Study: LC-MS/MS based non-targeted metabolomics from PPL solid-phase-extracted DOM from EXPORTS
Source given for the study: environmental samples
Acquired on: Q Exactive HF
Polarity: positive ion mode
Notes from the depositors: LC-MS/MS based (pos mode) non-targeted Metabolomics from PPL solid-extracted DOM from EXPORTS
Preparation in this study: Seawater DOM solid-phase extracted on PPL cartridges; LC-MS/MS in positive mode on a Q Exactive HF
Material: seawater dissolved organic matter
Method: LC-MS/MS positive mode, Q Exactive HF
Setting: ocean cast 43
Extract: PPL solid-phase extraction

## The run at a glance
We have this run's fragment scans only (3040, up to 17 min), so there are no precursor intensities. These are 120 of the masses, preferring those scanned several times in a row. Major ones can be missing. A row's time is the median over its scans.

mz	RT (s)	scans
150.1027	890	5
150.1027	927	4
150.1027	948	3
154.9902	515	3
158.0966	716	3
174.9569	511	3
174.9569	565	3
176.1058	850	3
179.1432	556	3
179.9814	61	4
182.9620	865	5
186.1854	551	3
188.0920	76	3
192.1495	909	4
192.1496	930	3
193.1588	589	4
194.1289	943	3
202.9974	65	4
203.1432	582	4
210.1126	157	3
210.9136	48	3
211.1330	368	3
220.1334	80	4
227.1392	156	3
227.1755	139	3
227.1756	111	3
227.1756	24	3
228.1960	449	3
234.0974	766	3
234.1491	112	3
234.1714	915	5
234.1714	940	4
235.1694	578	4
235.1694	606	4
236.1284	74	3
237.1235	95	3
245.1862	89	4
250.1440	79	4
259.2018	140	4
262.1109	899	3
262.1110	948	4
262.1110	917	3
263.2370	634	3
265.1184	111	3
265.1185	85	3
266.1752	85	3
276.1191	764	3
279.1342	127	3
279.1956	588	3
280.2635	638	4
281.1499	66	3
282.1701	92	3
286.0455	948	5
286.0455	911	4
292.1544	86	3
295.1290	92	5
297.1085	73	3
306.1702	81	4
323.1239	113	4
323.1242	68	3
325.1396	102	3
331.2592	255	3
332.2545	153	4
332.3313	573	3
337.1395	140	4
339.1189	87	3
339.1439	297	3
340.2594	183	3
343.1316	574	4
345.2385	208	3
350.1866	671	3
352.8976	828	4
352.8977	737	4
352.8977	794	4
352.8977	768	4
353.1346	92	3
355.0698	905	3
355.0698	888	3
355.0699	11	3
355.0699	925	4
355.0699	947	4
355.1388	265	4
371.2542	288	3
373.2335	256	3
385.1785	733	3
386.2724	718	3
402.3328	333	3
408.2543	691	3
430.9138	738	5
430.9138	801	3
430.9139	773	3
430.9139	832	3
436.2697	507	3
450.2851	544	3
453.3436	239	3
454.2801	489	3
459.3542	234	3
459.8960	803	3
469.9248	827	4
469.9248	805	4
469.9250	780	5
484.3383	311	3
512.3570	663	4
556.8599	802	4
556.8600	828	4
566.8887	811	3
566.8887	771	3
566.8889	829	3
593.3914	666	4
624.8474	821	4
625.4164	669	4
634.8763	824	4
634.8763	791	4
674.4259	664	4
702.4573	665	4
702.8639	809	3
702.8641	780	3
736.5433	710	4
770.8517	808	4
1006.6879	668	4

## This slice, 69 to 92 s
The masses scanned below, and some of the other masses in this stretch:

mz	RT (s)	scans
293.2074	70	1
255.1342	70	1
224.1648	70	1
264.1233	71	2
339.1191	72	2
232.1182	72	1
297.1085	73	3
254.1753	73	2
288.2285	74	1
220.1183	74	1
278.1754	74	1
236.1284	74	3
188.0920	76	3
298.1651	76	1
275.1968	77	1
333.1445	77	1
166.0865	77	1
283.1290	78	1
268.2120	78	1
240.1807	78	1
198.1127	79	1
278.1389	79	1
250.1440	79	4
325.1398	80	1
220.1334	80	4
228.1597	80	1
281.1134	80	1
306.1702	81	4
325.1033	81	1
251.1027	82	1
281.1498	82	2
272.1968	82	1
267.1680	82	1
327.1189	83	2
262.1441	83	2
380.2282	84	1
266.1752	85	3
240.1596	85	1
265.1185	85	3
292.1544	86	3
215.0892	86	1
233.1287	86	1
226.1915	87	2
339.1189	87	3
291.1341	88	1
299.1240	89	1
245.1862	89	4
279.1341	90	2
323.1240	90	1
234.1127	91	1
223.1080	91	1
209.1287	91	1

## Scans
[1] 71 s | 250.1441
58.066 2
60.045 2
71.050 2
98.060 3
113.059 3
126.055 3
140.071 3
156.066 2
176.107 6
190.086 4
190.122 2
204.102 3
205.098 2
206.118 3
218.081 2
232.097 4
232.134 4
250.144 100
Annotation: Composition C14H20NO3+; not identified further.
Peaks: 58.066 C3H8N+ (loss of C11H12O3); 60.045 C2H6NO+ (loss of C12H14O2); 71.050 C4H7O+ (loss of C10H13NO2); 98.060 C5H8NO+ (loss of C9H12O2); 113.059 C6H9O2+ (loss of C8H11NO); 126.055 C6H8NO2+ (loss of C8H12O); 140.071 C7H10NO2+ (loss of C7H10O); 156.066 C7H10NO3+ (loss of C7H10); 176.107 C11H14NO+ (loss of C3H6O2); 190.086 C11H12NO2+ (loss of C3H8O); 190.122 C12H16NO+ (loss of C2H4O2); 204.102 C12H14NO2+ (loss of C2H6O); 206.118 C12H16NO2+ (loss of C2H4O); 232.134 C14H18NO2+ (loss of H2O); 250.144 C14H20NO3+ (precursor)

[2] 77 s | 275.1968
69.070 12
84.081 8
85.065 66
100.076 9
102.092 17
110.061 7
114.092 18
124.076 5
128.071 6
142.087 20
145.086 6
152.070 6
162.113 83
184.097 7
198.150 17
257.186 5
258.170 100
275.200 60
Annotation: Neutral losses: NH3 to 258.170. By mass alone: 162.113 C7H16NO3+, 145.086 C7H13O3+, 142.087 C7H12NO2+, 128.071 C6H10NO2+, 114.092 C6H12NO+, 102.092 C5H12NO+, 100.076 C5H10NO+, 85.065 C5H9O+, 84.081 C5H10N+, 69.070 C5H9+.

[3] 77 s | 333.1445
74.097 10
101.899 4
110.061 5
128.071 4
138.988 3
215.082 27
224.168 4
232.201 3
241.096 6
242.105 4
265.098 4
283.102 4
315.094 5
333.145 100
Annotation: Tentative formulas, best first: C17H21N2O5+, score 0.62. Top candidate: [M+H]+ of C17H20N2O5. If C17H21N2O5+: assigned ions: 265.098 C16H13N2O2+, 215.082 C12H11N2O2+, 128.071 C6H10NO2+, 110.061 C6H8NO+, 74.097 C4H12N+.

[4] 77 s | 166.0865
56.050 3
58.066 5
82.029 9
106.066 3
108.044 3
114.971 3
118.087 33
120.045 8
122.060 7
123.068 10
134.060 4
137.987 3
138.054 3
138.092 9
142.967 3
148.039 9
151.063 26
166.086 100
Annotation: Composition C9H12NO2+; not identified further.
Peaks: 56.050 C3H6N+ (loss of C6H6O2); 58.066 C3H8N+ (loss of C6H4O2); 82.029 C4H4NO+ (loss of C5H8O); 106.066 C7H8N+ (loss of C2H4O2); 108.044 C6H6NO+ (loss of C3H6O); 120.045 C7H6NO+ (loss of C2H6O); 122.060 C7H8NO+ (loss of C2H4O); 123.068 C7H9NO+•; 134.060 C8H8NO+ (loss of CH4O); 138.092 C8H12NO+ (loss of CO); 151.063 C8H9NO2+•; 166.086 C9H12NO2+ (precursor)

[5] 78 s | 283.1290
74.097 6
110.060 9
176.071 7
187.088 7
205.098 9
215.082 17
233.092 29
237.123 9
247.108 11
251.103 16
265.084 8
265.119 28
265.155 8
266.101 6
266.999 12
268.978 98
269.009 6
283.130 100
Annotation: Tentative composition C13H19N2O5+.

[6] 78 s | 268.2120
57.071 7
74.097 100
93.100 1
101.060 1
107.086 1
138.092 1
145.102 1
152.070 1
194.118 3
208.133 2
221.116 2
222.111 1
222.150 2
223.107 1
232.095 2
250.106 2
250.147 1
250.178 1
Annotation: Tentative composition C12H30NO5+.
Peaks: 57.071 C4H9+

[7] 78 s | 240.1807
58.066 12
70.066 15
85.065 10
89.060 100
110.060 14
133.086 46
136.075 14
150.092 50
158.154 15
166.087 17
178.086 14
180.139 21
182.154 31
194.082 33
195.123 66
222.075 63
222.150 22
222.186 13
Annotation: Tentative composition C10H26NO5+.

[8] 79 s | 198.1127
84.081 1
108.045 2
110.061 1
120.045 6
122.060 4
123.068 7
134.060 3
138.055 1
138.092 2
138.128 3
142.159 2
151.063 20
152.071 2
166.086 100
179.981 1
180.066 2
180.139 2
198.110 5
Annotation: C10H16NO3+; most likely C10H15NO3 as [M+H]+. No structure assigned.
Peaks: 120.045 C7H6NO+; 151.063 C8H9NO2+•; 166.086 C9H12NO2+ (loss of CH4O)

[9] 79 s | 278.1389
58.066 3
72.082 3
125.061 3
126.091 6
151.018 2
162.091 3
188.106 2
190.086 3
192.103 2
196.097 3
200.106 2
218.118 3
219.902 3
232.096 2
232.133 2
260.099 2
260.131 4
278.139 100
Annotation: Tentative composition C15H20NO4+.
Peaks: 58.066 C3H8N+; 72.082 C4H10N+; 125.061 C7H9O2+ (loss of C8H11NO2); 126.091 C7H12NO+ (loss of C8H8O3); 162.091 C10H12NO+ (loss of C5H8O3); 192.103 C11H14NO2+ (loss of C4H6O2); 196.097 C10H14NO3+ (loss of C5H6O); 218.118 C13H16NO2+ (loss of C2H4O2); 232.133 C14H18NO2+ (loss of CH2O2); 278.139 C15H20NO4+ (precursor)

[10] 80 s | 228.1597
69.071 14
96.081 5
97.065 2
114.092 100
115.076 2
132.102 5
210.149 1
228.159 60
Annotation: Composition C12H22NO3+; not identified further.
Peaks: 69.071 C5H9+ (loss of C7H13NO3); 96.081 C6H10N+ (loss of C6H12O3); 114.092 C6H12NO+ (loss of C6H10O2); 132.102 C6H14NO2+ (loss of C6H8O); 228.159 C12H22NO3+ (precursor)

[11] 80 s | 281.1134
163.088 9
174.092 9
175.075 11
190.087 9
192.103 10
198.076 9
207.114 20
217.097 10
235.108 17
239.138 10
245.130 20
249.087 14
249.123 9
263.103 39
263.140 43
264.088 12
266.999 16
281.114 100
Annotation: Composition C13H17N2O5+; not identified further. This scan alone may not settle the call.
Peaks: 163.088 C9H11N2O+ (loss of C4H6O4); 174.092 C11H12NO+ (loss of C2H5NO4); 190.087 C11H12NO2+ (loss of C2H5NO3); 192.103 C11H14NO2+ (loss of C2H3NO3); 207.114 C11H15N2O2+ (loss of C2H2O3); 217.097 C12H13N2O2+ (loss of CH2O2 + H2O); 235.108 C12H15N2O3+ (loss of CH2O2); 249.087 C12H13N2O4+ (loss of CH4O); 263.103 C13H15N2O4+ (loss of H2O); 264.088 C13H14NO5+ (loss of NH3); 281.114 C13H17N2O5+ (precursor)

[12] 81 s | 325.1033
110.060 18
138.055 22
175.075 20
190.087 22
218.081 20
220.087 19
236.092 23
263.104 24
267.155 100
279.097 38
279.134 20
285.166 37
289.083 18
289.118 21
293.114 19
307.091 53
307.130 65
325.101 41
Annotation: Tentative composition C14H17N2O7+. This scan alone may not settle the call.

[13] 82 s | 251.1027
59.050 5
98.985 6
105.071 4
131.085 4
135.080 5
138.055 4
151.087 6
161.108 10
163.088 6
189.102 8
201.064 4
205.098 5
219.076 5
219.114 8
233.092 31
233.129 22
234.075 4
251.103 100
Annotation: Composition C12H15N2O4+; not identified further. May be an in-source fragment.
Peaks: 59.050 C3H7O+ (loss of C9H8N2O3); 105.071 C8H9+ (loss of C4H6N2O4); 131.085 C10H11+ (loss of C2H4N2O4); 135.080 C9H11O+ (loss of C3H4N2O3); 138.055 C7H8NO2+ (loss of C5H7NO2); 151.087 C8H11N2O+ (loss of C4H4O3); 161.108 C10H13N2+ (loss of C2H2O4); 163.088 C9H11N2O+ (loss of C3H4O3); 189.102 C11H13N2O+ (loss of CH2O3); 205.098 C11H13N2O2+ (loss of CH2O2); 233.092 C12H13N2O3+ (loss of H2O); 251.103 C12H15N2O4+ (precursor)

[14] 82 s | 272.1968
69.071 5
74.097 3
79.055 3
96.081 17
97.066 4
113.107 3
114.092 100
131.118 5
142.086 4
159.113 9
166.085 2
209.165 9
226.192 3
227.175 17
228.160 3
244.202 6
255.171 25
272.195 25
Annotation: Composition C13H26N3O3+; not identified further. Class: Carboxylic acids and derivatives.
Possible structures for C13H25N3O3 [M+H]+ (probability): NC(=O)CCCCCNC(=O)CCCCCNC=O (in silico), p=0.10; none of these, p=0.90
Peaks: 69.071 C5H9+; 96.081 C6H10N+ (loss of C7H16N2O3); 114.092 C6H12NO+ (loss of C7H14N2O2); 131.118 C6H15N2O+ (loss of C7H11NO2); 159.113 C7H15N2O2+ (loss of C6H11NO); 209.165 C12H21N2O+ (loss of CH5NO2); 227.175 C12H23N2O2+ (loss of CH3NO); 244.202 C12H26N3O2+ (loss of CO); 255.171 C13H23N2O3+ (loss of NH3); 272.195 C13H26N3O3+ (precursor)

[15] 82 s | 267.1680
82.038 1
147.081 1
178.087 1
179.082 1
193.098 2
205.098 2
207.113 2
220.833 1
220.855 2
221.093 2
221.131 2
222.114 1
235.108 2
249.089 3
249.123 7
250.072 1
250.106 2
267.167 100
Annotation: No confident match or formula.

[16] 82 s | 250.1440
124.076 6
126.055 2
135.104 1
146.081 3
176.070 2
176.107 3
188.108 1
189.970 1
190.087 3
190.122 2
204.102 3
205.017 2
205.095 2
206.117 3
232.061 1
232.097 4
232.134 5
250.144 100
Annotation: Composition C14H20NO3+; not identified further.
Peaks: 124.076 C7H10NO+ (loss of C7H10O2); 126.055 C6H8NO2+ (loss of C8H12O); 135.104 C9H13N+•; 146.081 C6H12NO3+ (loss of C8H8); 176.107 C11H14NO+ (loss of C3H6O2); 188.108 C12H14NO+ (loss of C2H6O2); 190.087 C11H12NO2+ (loss of C3H8O); 204.102 C12H14NO2+ (loss of C2H6O); 232.134 C14H18NO2+ (loss of H2O); 250.144 C14H20NO3+ (precursor)

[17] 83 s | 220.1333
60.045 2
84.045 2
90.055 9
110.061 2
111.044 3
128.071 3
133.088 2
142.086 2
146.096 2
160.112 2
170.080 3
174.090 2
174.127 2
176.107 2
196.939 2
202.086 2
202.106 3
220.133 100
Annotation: C13H18NO2+; most likely C13H17NO2 as [M+H]+. No structure assigned.
Peaks: 60.045 C2H6NO+ (loss of C11H12O); 84.045 C4H6NO+ (loss of C9H12O); 90.055 C3H8NO2+ (loss of C10H10); 110.061 C6H8NO+ (loss of C7H10O); 111.044 C6H7O2+ (loss of C7H11N); 128.071 C6H10NO2+ (loss of C7H8); 142.086 C7H12NO2+ (loss of C6H6); 160.112 C11H14N+ (loss of C2H4O2); 220.133 C13H18NO2+ (precursor)

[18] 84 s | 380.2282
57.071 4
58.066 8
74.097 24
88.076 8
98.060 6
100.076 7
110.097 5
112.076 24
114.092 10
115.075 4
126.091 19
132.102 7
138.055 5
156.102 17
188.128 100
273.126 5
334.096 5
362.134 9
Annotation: By mass alone: 156.102 C8H14NO2+, 126.091 C7H12NO+, 114.092 C6H12NO+, 112.076 C6H10NO+, 100.076 C5H10NO+, 98.060 C5H8NO+, 88.076 C4H10NO+, 74.097 C4H12N+, 58.066 C3H8N+.

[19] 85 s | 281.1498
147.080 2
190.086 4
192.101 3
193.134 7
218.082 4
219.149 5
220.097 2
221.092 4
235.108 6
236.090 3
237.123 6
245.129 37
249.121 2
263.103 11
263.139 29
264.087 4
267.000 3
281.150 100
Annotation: Composition C14H21N2O4+; not identified further. This scan alone may not settle the call.
Peaks: 147.080 C10H11O+ (loss of C4H10N2O3); 193.134 C11H17N2O+ (loss of C3H4O3); 218.082 C12H12NO3+; 219.149 C13H19N2O+ (loss of CH2O3); 220.097 C12H14NO3+ (loss of C2H7NO); 235.108 C12H15N2O3+ (loss of C2H6O); 237.123 C12H17N2O3+ (loss of C2H4O); 245.129 C14H17N2O2+ (loss of 2 H2O); 263.139 C14H19N2O3+ (loss of H2O); 281.150 C14H21N2O4+ (precursor)

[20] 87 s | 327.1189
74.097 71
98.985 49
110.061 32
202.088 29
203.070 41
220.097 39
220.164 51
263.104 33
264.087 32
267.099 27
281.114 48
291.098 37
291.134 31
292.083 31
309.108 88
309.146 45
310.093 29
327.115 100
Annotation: Tentative composition C14H19N2O7+.
Peaks: 74.097 C4H12N+; 110.061 C6H8NO+; 202.088 C12H12NO2+ (loss of C2H7NO5); 203.070 C12H11O3+ (loss of C2H8N2O4); 220.097 C12H14NO3+ (loss of C2H5NO4); 263.104 C13H15N2O4+ (loss of CH2O2 + H2O); 264.087 C13H14NO5+ (loss of CH5NO2); 267.099 C12H15N2O5+ (loss of C2H4O2); 281.114 C13H17N2O5+ (loss of CH2O2); 292.083 C14H14NO6+ (loss of H2O + NH3); 309.108 C14H17N2O6+ (loss of H2O); 310.093 C14H16NO7+ (loss of NH3)

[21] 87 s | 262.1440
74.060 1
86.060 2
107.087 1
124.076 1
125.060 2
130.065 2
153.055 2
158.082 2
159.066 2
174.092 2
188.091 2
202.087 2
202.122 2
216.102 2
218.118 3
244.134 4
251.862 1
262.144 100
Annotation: Composition C15H20NO3+; not identified further.
Peaks: 74.060 C3H8NO+ (loss of C12H12O2); 86.060 C4H8NO+ (loss of C11H12O2); 107.087 C8H11+ (loss of C7H9NO3); 124.076 C7H10NO+ (loss of C8H10O2); 125.060 C7H9O2+ (loss of C8H11NO); 130.065 C9H8N+ (loss of C6H12O3); 153.055 C8H9O3+ (loss of C7H11N); 158.082 C7H12NO3+ (loss of C8H8); 174.092 C11H12NO+ (loss of C4H8O2); 202.087 C12H12NO2+ (loss of C3H8O); 216.102 C13H14NO2+ (loss of C2H6O); 218.118 C13H16NO2+ (loss of C2H4O); 244.134 C15H18NO2+ (loss of H2O); 262.144 C15H20NO3+ (precursor)

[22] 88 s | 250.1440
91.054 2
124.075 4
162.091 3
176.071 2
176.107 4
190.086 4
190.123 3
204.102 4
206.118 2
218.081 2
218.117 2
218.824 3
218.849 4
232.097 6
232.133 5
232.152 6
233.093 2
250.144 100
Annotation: Tentative composition C14H20NO3+.

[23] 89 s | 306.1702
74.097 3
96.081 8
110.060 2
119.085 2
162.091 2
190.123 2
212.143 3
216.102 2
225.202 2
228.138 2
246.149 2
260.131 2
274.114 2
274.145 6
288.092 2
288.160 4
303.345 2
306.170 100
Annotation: Tentative composition C17H24NO4+.
Peaks: 74.097 C4H12N+; 96.081 C6H10N+; 110.060 C6H8NO+ (loss of C11H16O3); 119.085 C9H11+ (loss of C8H13NO4); 190.123 C12H16NO+ (loss of C5H8O3); 212.143 C15H18N+ (loss of C2H6O4); 216.102 C13H14NO2+ (loss of C4H10O2); 246.149 C15H20NO2+ (loss of C2H4O2); 274.145 C16H20NO3+ (loss of CH4O); 288.160 C17H22NO3+ (loss of H2O); 306.170 C17H24NO4+ (precursor)

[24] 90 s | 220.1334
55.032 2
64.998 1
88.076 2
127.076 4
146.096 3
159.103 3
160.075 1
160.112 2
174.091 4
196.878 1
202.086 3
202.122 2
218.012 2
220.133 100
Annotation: Composition C13H18NO2+; not identified further.
Peaks: 88.076 C4H10NO+ (loss of C9H8O); 127.076 C7H11O2+ (loss of C6H7N); 146.096 C10H12N+ (loss of C3H6O2); 160.112 C11H14N+ (loss of C2H4O2); 174.091 C11H12NO+ (loss of C2H6O); 202.122 C13H16NO+ (loss of H2O); 220.133 C13H18NO2+ (precursor)

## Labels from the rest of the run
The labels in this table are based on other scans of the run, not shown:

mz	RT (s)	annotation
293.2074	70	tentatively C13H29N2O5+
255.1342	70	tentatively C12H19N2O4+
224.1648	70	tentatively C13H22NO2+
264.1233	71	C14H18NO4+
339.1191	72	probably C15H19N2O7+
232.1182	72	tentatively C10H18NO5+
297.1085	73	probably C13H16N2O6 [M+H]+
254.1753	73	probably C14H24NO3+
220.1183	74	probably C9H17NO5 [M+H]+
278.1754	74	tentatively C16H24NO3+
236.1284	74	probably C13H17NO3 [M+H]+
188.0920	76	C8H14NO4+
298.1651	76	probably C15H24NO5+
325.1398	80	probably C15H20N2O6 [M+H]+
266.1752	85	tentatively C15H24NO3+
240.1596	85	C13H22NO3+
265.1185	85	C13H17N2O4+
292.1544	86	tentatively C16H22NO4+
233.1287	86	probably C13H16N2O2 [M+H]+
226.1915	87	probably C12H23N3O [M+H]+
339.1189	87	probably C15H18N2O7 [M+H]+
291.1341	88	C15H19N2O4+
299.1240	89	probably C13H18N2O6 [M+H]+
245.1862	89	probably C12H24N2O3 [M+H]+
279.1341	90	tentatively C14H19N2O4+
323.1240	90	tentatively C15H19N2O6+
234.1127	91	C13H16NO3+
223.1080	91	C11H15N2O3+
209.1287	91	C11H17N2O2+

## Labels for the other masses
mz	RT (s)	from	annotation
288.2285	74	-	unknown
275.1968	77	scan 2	unknown
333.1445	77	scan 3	unknown
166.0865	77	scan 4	C9H12NO2+
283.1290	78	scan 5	tentatively C13H19N2O5+
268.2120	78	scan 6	tentatively C12H30NO5+
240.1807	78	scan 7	tentatively C10H26NO5+, in a PEG-type series, so probably a contaminant
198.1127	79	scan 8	probably C10H15NO3 [M+H]+
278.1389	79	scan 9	tentatively C15H20NO4+
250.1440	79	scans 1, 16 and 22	C14H20NO3+
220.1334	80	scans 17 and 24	probably C13H17NO2 [M+H]+
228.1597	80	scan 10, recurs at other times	C12H22NO3+ (perhaps background, or a peak's tail)
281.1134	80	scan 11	probably C13H17N2O5+
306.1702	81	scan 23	tentatively C17H24NO4+
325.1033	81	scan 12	tentatively C14H17N2O7+
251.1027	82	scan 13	probably C12H15N2O4+
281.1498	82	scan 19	probably C14H21N2O4+
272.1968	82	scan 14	C13H26N3O3+
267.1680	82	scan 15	unknown
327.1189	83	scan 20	tentatively C14H19N2O7+
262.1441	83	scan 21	C15H20NO3+
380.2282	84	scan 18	unknown
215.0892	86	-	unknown